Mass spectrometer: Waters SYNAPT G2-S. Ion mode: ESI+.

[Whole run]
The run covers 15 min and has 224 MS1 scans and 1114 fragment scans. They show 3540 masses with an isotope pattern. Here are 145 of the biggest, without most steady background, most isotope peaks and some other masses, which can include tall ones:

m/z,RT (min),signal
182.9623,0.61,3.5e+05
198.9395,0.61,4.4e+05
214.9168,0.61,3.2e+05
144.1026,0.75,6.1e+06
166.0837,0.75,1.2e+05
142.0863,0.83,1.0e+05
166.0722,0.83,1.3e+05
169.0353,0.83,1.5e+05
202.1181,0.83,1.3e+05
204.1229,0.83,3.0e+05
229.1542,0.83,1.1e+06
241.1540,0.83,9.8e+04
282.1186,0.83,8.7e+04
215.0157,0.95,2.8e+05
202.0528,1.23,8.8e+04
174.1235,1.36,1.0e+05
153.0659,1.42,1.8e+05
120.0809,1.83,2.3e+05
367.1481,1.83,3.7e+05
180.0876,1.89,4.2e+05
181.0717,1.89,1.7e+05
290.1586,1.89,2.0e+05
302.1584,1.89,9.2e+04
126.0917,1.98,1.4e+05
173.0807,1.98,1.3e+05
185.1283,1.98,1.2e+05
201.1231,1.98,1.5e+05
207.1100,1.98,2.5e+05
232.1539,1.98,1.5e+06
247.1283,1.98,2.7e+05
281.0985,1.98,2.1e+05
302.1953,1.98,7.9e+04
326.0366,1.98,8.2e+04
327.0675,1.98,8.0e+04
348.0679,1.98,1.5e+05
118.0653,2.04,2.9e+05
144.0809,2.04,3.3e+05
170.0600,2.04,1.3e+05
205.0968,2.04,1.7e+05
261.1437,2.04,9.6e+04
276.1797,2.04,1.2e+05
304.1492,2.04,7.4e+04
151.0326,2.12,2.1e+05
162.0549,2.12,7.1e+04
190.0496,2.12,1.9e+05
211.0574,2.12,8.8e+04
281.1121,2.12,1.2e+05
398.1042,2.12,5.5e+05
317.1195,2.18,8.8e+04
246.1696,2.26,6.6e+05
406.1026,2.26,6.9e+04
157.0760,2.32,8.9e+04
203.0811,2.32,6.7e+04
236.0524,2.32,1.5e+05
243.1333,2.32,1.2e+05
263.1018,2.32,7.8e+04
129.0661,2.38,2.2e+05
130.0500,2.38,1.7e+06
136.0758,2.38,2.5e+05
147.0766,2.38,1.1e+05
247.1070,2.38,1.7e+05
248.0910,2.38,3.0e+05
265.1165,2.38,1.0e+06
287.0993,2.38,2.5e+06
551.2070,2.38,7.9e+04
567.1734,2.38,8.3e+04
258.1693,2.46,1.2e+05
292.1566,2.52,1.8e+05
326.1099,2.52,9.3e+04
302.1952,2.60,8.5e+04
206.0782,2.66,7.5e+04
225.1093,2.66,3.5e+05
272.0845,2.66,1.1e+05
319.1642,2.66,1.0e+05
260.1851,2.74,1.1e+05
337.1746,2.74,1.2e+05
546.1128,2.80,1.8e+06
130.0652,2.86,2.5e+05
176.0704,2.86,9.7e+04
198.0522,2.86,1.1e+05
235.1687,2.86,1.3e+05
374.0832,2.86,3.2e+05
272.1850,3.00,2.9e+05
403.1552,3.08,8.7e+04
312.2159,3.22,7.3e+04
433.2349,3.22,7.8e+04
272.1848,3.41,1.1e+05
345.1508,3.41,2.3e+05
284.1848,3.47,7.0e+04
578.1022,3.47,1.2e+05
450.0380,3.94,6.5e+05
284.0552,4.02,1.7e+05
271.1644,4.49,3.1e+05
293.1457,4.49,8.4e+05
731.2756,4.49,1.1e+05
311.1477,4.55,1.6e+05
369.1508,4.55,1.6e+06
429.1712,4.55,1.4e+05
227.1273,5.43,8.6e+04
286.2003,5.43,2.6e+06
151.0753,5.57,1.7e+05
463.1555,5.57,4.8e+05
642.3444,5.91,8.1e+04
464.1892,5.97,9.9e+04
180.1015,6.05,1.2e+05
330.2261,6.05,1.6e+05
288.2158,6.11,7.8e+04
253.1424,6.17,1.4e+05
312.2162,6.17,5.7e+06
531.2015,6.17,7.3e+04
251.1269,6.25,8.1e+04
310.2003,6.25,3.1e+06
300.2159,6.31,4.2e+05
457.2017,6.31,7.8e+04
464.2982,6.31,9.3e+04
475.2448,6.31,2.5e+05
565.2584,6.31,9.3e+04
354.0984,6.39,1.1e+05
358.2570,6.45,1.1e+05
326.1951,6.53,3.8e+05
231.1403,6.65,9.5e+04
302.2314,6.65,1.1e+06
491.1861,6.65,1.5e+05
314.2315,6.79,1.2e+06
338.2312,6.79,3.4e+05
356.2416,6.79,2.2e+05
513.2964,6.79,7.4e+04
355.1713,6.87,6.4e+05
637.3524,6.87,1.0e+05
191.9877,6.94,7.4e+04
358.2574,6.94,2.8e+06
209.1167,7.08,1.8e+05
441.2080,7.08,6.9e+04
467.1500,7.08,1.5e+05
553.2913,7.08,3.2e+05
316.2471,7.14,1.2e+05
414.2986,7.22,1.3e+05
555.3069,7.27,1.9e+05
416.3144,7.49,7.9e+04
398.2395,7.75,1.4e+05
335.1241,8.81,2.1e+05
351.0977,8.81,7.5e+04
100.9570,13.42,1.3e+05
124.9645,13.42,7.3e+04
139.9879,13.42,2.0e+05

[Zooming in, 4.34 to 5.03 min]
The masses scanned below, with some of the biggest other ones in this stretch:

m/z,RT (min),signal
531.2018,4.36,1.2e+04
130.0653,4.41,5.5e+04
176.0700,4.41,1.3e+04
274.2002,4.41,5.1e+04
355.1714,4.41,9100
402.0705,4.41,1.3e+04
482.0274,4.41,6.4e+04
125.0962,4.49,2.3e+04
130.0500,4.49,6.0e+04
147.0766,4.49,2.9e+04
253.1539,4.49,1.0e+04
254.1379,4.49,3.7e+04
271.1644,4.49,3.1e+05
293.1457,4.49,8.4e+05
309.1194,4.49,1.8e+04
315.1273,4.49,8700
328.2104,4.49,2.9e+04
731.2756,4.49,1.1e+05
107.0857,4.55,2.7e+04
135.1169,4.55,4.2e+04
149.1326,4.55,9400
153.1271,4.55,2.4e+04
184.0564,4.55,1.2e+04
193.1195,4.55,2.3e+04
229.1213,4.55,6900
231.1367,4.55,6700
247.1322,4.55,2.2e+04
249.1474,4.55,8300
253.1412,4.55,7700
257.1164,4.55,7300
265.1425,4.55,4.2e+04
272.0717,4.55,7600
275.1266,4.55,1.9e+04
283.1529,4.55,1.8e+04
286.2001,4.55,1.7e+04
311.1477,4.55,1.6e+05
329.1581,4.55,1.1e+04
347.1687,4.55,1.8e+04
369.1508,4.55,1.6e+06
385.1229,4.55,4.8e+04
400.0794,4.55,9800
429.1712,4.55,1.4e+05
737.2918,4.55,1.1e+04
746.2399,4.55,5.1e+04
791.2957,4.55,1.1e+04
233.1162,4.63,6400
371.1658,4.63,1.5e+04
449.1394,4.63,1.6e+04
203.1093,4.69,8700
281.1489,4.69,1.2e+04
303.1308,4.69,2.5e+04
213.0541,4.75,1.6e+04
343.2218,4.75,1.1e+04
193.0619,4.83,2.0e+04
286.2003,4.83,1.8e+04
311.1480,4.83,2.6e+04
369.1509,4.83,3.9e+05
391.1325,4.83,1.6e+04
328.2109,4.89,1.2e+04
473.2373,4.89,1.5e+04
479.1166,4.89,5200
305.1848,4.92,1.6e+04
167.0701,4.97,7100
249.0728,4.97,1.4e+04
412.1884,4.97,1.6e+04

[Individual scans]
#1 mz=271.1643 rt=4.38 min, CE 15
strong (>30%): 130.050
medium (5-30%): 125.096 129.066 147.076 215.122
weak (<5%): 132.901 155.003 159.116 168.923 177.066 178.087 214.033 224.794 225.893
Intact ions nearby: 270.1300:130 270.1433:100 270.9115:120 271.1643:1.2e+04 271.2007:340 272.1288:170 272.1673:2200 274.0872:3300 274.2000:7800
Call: Likely formula C13H22N2O4 ([M+H]+, ion C13H23N2O4+). Confidence 0.89. Likely class: Carboxylic acids and derivatives.
Peak formulas, by exact mass:
125.096 C8H13O+
129.066 C5H9N2O2+
130.050 C5H8NO3+
147.076 C5H11N2O3+

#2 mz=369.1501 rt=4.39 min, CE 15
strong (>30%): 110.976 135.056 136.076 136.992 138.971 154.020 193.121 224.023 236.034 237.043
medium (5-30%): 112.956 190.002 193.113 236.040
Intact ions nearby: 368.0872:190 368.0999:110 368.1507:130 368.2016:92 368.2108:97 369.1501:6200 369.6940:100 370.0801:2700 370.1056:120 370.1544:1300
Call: Best ion formula, uncertain: C16H26NaO8+. This scan alone may not settle the call. Some main peaks are unassigned, so the spectrum may be mixed.

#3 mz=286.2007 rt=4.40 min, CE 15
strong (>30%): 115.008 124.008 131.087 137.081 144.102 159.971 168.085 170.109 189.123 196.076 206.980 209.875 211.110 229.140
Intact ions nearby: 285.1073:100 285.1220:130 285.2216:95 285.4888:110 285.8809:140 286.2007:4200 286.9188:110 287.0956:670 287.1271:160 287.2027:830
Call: Best ion formula, uncertain: C15H28NO4+. This spectrum alone may not be enough to confirm it. Some main peaks are unassigned, so the spectrum may be mixed.

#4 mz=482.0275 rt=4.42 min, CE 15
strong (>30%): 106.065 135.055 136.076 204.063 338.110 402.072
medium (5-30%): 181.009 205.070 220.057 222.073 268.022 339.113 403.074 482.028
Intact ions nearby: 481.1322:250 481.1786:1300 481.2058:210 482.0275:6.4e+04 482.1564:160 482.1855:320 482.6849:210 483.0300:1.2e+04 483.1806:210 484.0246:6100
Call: Losses from the precursor: SO3 to 402.072. Low-mass fragments fit 106.065 C7H8N+.

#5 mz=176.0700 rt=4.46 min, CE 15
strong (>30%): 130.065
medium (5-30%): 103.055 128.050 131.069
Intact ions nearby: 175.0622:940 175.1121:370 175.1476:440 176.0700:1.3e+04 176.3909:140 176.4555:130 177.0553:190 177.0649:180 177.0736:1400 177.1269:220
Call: Tentatively Indole-3-acetic acid, O=C(O)Cc1c[nH]c2ccccc12 (C10H9NO2, [M+H]+). Confidence 0.56. Likely class: Indoles and derivatives.
Peak formulas, by exact mass:
103.055 C8H7+
128.050 C9H6N+
130.065 C9H8N+
Chance of each structure for C10H9NO2 [M+H]+:
56% Indole-3-acetic acid, O=C(O)Cc1c[nH]c2ccccc12
44% other

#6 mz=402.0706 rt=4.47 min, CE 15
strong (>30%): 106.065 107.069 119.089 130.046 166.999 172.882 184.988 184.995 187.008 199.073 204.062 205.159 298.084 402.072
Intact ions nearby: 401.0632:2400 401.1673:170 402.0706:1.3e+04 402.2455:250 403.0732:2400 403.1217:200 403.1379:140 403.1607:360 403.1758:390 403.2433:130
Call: The ion is best explained as C16H15F3N3O4S+.
Peak formulas, by exact mass:
106.065 C7H8N+
130.046 C6H6F2N+
402.072 precursor

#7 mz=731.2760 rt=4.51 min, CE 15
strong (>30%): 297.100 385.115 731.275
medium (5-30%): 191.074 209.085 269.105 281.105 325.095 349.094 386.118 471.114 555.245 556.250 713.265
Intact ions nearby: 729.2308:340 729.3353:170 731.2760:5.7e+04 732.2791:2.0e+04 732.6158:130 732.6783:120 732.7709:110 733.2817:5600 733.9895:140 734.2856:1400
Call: Tentative formulas, best first: C34H43N4O14+ 0.14. Losses from the precursor: H2O to 713.265, C6H8O6 to 555.245.

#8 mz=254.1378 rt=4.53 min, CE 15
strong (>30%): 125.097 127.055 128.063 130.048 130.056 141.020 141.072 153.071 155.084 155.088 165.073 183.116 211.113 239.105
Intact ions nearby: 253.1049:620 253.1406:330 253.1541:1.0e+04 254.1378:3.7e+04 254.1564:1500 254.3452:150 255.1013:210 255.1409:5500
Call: Ion formula C13H20NO4+; adduct and structure open. This ion alone may not settle the call. Some main peaks are unassigned, so the spectrum may be mixed.

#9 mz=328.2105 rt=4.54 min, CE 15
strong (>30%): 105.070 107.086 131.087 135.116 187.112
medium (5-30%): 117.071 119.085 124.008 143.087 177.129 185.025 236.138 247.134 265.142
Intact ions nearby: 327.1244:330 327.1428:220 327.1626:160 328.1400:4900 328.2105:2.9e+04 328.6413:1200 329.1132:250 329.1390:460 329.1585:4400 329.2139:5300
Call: Best ion formula, uncertain: C17H30NO5+. Confidence 0.59.
Peak formulas, by exact mass:
105.070 C8H9+
107.086 C8H11+
117.071 C9H9+
119.085 C9H11+
131.087 C10H11+
135.116 C10H15+
143.087 C11H11+
247.134 C15H19O3+
265.142 C15H21O4+

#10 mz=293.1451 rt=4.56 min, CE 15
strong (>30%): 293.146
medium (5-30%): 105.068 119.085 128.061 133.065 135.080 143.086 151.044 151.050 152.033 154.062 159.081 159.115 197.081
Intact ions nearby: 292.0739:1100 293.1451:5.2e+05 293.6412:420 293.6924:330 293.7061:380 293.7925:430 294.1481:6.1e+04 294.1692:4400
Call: Elutes with scan 1, and the two masses fit one molecule, C13H22N2O4, as [M+H]+ there and [M+Na]+ here. So this ion is probably C13H22N2NaO4+.
Peak formulas, by exact mass:
119.085 C9H11+
133.065 C9H9O+
135.080 C9H11O+
143.086 C11H11+
151.050 C7H7N2O2+
152.033 C5H7NNaO3+
159.081 C11H11O+
197.081 C10H13O4+
293.146 precursor

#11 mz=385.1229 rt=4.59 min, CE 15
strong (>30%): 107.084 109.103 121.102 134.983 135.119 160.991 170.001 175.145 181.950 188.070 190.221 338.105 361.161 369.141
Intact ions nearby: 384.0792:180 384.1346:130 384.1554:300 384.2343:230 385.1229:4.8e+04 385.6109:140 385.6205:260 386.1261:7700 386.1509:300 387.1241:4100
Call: This mass peaks at the same time as that of scan 2, and together they fit one molecule, C16H26O8, as [M+Na]+ there and [M+K]+ here. Going by this scan only: Low-mass fragments fit 121.102 C9H13+.

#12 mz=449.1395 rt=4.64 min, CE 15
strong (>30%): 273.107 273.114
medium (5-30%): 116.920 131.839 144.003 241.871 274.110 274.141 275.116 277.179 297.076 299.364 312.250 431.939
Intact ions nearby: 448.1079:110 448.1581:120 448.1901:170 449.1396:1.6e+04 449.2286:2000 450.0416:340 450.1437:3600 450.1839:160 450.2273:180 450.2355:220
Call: Losses from the precursor: C6H8O6 to 273.107.

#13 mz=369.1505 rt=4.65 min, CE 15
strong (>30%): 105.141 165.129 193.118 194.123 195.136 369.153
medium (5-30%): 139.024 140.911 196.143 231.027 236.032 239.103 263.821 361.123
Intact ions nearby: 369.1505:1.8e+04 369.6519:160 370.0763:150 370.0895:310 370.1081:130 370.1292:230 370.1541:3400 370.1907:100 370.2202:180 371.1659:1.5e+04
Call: Best ion formula, uncertain: C16H26NaO8+. This scan alone may not settle the call. Some main peaks are unassigned, so the spectrum may be mixed.

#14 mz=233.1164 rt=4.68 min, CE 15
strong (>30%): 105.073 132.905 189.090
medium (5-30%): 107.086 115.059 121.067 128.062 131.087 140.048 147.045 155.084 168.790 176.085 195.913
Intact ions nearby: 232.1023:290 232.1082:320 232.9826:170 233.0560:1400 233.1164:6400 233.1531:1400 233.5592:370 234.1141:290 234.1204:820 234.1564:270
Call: Best ion formula, uncertain: C14H17O3+. Some main peaks are unassigned, so the spectrum may be mixed.

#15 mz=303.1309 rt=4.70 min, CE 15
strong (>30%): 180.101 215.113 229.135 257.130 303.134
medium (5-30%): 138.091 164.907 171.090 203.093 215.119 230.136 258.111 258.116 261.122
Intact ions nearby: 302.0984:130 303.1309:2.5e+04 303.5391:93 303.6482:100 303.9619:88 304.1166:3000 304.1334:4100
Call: Likely formula C14H20N2O4 ([M+Na]+, ion C14H20N2NaO4+). This ion alone may not settle the call. Confidence 0.77.
Peak formulas, by exact mass:
138.091 C8H12NO+
171.090 C9H12N2Na+
215.119 C13H15N2O+
229.135 C14H17N2O+
258.111 C13H17NNaO3+
261.122 C12H18N2NaO3+
303.134 precursor

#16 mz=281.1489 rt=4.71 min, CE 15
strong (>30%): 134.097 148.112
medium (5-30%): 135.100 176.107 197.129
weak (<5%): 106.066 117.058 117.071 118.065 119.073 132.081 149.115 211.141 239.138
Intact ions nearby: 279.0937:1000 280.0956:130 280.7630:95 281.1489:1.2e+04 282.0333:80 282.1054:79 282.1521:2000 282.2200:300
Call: Comes out with scan 15, and together they fit one molecule, C14H20N2O4, as [M+Na]+ there and [M+H]+ here. That would make the ion C14H21N2O4+.
Peak formulas, by exact mass:
106.066 C7H8N+
134.097 C9H12N+
148.112 C10H14N+
176.107 C11H14NO+
197.129 C10H17N2O2+
Chance of each structure for C14H20N2O4 [M+H]+:
17% CC(=O)NC(CCCCn1c(C)ccc1C=O)C(=O)O (in silico)
83% other

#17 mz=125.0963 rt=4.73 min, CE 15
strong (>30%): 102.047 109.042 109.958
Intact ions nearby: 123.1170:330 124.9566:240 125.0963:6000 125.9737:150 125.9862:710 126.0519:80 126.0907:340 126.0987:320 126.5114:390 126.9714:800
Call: This mass peaks at the same time as that of scan 1, whose fragments include this mass, so it may be a piece formed before the scan. Without that clue: Best ion formula, uncertain: C8H13O+. This ion alone may not settle the call. Some main peaks are unassigned, so the spectrum may be mixed.

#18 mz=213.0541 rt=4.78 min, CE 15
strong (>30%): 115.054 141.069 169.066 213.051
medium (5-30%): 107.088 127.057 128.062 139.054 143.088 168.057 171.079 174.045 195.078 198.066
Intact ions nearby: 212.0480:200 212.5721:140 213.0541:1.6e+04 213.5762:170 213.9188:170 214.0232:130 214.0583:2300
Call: Tentatively urolithin B, O=c1oc2cc(O)ccc2c2ccccc12 (C13H8O3, [M+H]+). Confidence 0.62.
Peak formulas, by exact mass:
115.054 C9H7+
139.054 C11H7+
141.069 C11H9+
169.066 C12H9O+
Chance of each structure for C13H8O3 [M+H]+:
62% urolithin B, O=c1oc2cc(O)ccc2c2ccccc12
8% 5-(2-phenylethynyl)furan-2-carboxylic acid, O=C(O)c1ccc(C#Cc2ccccc2)o1
5% 2H-benzo[f]isochromene-4,9-dione, O=C1C=Cc2ccc3c(c2=C1)=CCOC3=O
25% other

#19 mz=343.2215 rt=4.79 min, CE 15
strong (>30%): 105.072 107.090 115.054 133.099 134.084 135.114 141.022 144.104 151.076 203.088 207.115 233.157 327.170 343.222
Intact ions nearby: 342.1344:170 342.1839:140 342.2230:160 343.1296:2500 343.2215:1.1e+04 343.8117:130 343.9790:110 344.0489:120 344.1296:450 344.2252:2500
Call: Unknown.

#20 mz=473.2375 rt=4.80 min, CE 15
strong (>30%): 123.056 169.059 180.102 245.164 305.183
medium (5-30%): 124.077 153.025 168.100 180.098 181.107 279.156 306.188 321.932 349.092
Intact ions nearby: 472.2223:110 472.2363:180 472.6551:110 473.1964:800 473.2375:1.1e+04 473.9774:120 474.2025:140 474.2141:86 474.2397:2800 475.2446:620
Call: Low-mass fragments fit 124.077 C7H10NO+.

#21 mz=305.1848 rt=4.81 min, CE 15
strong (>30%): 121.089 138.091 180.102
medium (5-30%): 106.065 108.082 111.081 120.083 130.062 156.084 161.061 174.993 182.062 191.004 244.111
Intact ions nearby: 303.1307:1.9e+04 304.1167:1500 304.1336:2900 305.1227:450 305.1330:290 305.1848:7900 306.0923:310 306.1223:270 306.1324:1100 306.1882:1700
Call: Tentative formulas, best first: C17H25N2O3+ 0.41. Low-mass fragments fit 108.082 C7H10N+.

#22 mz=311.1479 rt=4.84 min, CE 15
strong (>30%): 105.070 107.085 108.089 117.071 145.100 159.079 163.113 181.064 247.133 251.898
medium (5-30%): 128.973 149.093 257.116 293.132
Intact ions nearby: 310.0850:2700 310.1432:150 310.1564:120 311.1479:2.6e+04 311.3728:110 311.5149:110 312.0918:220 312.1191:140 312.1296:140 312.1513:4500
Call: Best ion formula, uncertain: C16H23O6+. Confidence 0.81.
Peak formulas, by exact mass:
105.070 C8H9+
107.085 C8H11+
117.071 C9H9+
145.100 C11H13+
163.113 C11H15O+
181.064 C13H9O+
247.133 C15H19O3+
257.116 C16H17O3+

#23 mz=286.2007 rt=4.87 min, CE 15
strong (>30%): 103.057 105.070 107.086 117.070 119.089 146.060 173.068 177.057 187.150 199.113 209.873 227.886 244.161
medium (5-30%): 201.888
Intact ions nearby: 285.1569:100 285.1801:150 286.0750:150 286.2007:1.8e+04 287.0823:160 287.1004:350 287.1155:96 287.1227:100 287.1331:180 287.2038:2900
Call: Best ion formula, uncertain: C15H28NO4+. Some main peaks are unassigned, so the spectrum may be mixed.

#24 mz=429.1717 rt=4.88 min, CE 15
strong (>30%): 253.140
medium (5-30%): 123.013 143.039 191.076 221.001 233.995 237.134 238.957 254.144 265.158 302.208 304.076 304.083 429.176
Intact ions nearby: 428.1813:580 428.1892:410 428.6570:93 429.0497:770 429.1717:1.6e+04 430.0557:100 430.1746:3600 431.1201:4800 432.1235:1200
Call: Losses from the precursor: C6H8O6 to 253.140.

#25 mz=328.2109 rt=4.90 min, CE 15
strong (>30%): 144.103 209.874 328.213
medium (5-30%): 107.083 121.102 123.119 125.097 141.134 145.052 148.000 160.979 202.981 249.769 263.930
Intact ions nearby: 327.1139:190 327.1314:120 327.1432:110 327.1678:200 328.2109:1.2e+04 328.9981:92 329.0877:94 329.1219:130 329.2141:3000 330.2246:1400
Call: Best ion formula, uncertain: C17H30NO5+. This spectrum alone may not be enough to confirm it. Some main peaks are unassigned, so the spectrum may be mixed.

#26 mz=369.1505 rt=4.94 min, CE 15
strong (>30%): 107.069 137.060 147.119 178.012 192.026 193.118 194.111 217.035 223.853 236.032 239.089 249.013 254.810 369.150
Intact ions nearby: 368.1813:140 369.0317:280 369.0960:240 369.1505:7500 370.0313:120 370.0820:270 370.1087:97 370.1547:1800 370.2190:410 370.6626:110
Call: Best ion formula, uncertain: C16H26NaO8+. This scan alone may not settle the call. Some main peaks are unassigned, so the spectrum may be mixed.

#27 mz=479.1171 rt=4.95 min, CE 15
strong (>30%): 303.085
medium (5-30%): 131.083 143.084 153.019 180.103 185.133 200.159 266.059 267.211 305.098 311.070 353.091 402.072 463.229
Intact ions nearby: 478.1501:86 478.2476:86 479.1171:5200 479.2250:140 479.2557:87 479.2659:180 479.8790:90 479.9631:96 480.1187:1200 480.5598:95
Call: Ion formula C22H23O12+; adduct and structure open. This scan alone may not settle the call. Some main peaks are unassigned, so the spectrum may be mixed.

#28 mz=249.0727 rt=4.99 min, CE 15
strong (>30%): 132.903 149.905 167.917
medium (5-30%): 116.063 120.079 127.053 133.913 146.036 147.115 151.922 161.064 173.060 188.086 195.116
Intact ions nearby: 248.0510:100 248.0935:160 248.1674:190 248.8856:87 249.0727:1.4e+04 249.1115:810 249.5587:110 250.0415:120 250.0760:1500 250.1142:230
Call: No confident match or formula.

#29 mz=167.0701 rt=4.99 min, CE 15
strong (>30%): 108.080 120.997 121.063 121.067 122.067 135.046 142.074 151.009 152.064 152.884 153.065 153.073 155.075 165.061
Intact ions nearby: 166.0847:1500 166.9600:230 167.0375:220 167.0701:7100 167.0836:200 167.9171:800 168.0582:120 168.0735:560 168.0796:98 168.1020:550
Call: Ion formula C9H11O3+; adduct and structure open. This scan alone may not settle the call. Some main peaks are unassigned, so the spectrum may be mixed.

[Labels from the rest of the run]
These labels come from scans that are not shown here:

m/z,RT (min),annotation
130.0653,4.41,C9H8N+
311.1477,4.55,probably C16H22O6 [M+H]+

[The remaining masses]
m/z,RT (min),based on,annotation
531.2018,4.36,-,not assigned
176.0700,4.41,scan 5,"tentatively Indole-3-acetic acid, C10H9NO2 [M+H]+"
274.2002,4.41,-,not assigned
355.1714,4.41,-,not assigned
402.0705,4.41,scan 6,C16H15F3N3O4S+
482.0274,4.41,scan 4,not assigned
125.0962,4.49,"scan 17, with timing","C8H13O+, probably an in-source fragment of the molecule that gives 271.1644 (C13H22N2O4)"
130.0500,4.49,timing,probably an in-source fragment of the molecule that gives 271.1644 (C13H22N2O4)
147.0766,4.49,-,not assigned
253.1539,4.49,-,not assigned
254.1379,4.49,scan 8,probably C13H20NO4+ (the spectrum may be mixed)
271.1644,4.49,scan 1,probably C13H22N2O4 [M+H]+
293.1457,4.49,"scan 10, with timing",probably [M+Na]+ of the molecule that gives 271.1644 (C13H22N2O4)
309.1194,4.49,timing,probably [M+K]+ of the molecule that gives 271.1644 (C13H22N2O4)
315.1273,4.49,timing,probably [M+2Na-H]+ of the molecule that gives 271.1644 (C13H22N2O4)
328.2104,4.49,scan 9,tentatively C17H30NO5+
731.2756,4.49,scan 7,not assigned
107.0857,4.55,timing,probably an in-source fragment of the molecule that gives 328.2104 (tentatively C17H30NO5+)
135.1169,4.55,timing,probably an in-source fragment of the molecule that gives 328.2104 (tentatively C17H30NO5+)
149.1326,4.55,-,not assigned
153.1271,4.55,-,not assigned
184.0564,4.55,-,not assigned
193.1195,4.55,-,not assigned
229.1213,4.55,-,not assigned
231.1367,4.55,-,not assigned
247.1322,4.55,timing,probably an in-source fragment of the molecule that gives 328.2104 (tentatively C17H30NO5+)
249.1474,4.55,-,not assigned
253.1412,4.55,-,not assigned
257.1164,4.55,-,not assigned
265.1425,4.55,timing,probably an in-source fragment of the molecule that gives 328.2104 (tentatively C17H30NO5+)
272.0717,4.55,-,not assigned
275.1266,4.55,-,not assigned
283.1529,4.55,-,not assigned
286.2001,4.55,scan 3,tentatively C15H28NO4+ (the spectrum may be mixed)
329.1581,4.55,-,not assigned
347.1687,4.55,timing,probably [M+H]+ of the molecule that gives 369.1508 (tentatively C16H26O8)
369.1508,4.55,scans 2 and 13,"tentatively C16H26NaO8+ (the spectrum may be mixed), which with 347.1687 and 385.1229 fits [M+Na]+ of C16H26O8"
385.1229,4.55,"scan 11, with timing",probably [M+K]+ of the molecule that gives 369.1508 (tentatively C16H26O8)
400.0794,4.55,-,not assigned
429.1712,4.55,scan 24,not assigned
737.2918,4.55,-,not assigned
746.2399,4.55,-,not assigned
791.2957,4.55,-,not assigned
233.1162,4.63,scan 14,tentatively C14H17O3+ (the spectrum may be mixed)
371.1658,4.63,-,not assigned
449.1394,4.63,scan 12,not assigned
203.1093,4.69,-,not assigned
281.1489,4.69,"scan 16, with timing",probably [M+H]+ of the molecule that gives 303.1308 (C14H20N2O4)
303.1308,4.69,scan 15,probably C14H20N2O4 [M+Na]+
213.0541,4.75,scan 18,"tentatively urolithin B, C13H8O3 [M+H]+"
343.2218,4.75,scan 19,not assigned
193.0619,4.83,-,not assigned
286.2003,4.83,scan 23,tentatively C15H28NO4+ (the spectrum may be mixed)
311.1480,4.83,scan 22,tentatively C16H23O6+
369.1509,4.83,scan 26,tentatively C16H26NaO8+ (the spectrum may be mixed)
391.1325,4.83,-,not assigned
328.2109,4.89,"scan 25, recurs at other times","tentatively C17H30NO5+ (the spectrum may be mixed) (perhaps background, or a peak's tail)"
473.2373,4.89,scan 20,not assigned
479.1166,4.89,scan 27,probably C22H23O12+ (the spectrum may be mixed)
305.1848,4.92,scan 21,not assigned
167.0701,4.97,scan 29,probably C9H11O3+ (the spectrum may be mixed)
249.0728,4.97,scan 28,not assigned
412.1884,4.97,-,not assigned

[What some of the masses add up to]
- At 4.49 min, 6 masses probably come from one molecule, C13H22N2O4: 271.1644 [M+H]+, 293.1457 [M+Na]+, 309.1194 [M+K]+, 315.1273 [M+2Na-H]+, 125.0962 fragment and 130.0500 fragment.
- At 4.55 min, 3 masses probably come from one molecule, C16H26O8: 369.1508 [M+Na]+, 347.1687 [M+H]+ and 385.1229 [M+K]+.
- At 4.69 min, 2 masses probably come from one molecule, C14H20N2O4: 303.1308 [M+Na]+ and 281.1489 [M+H]+.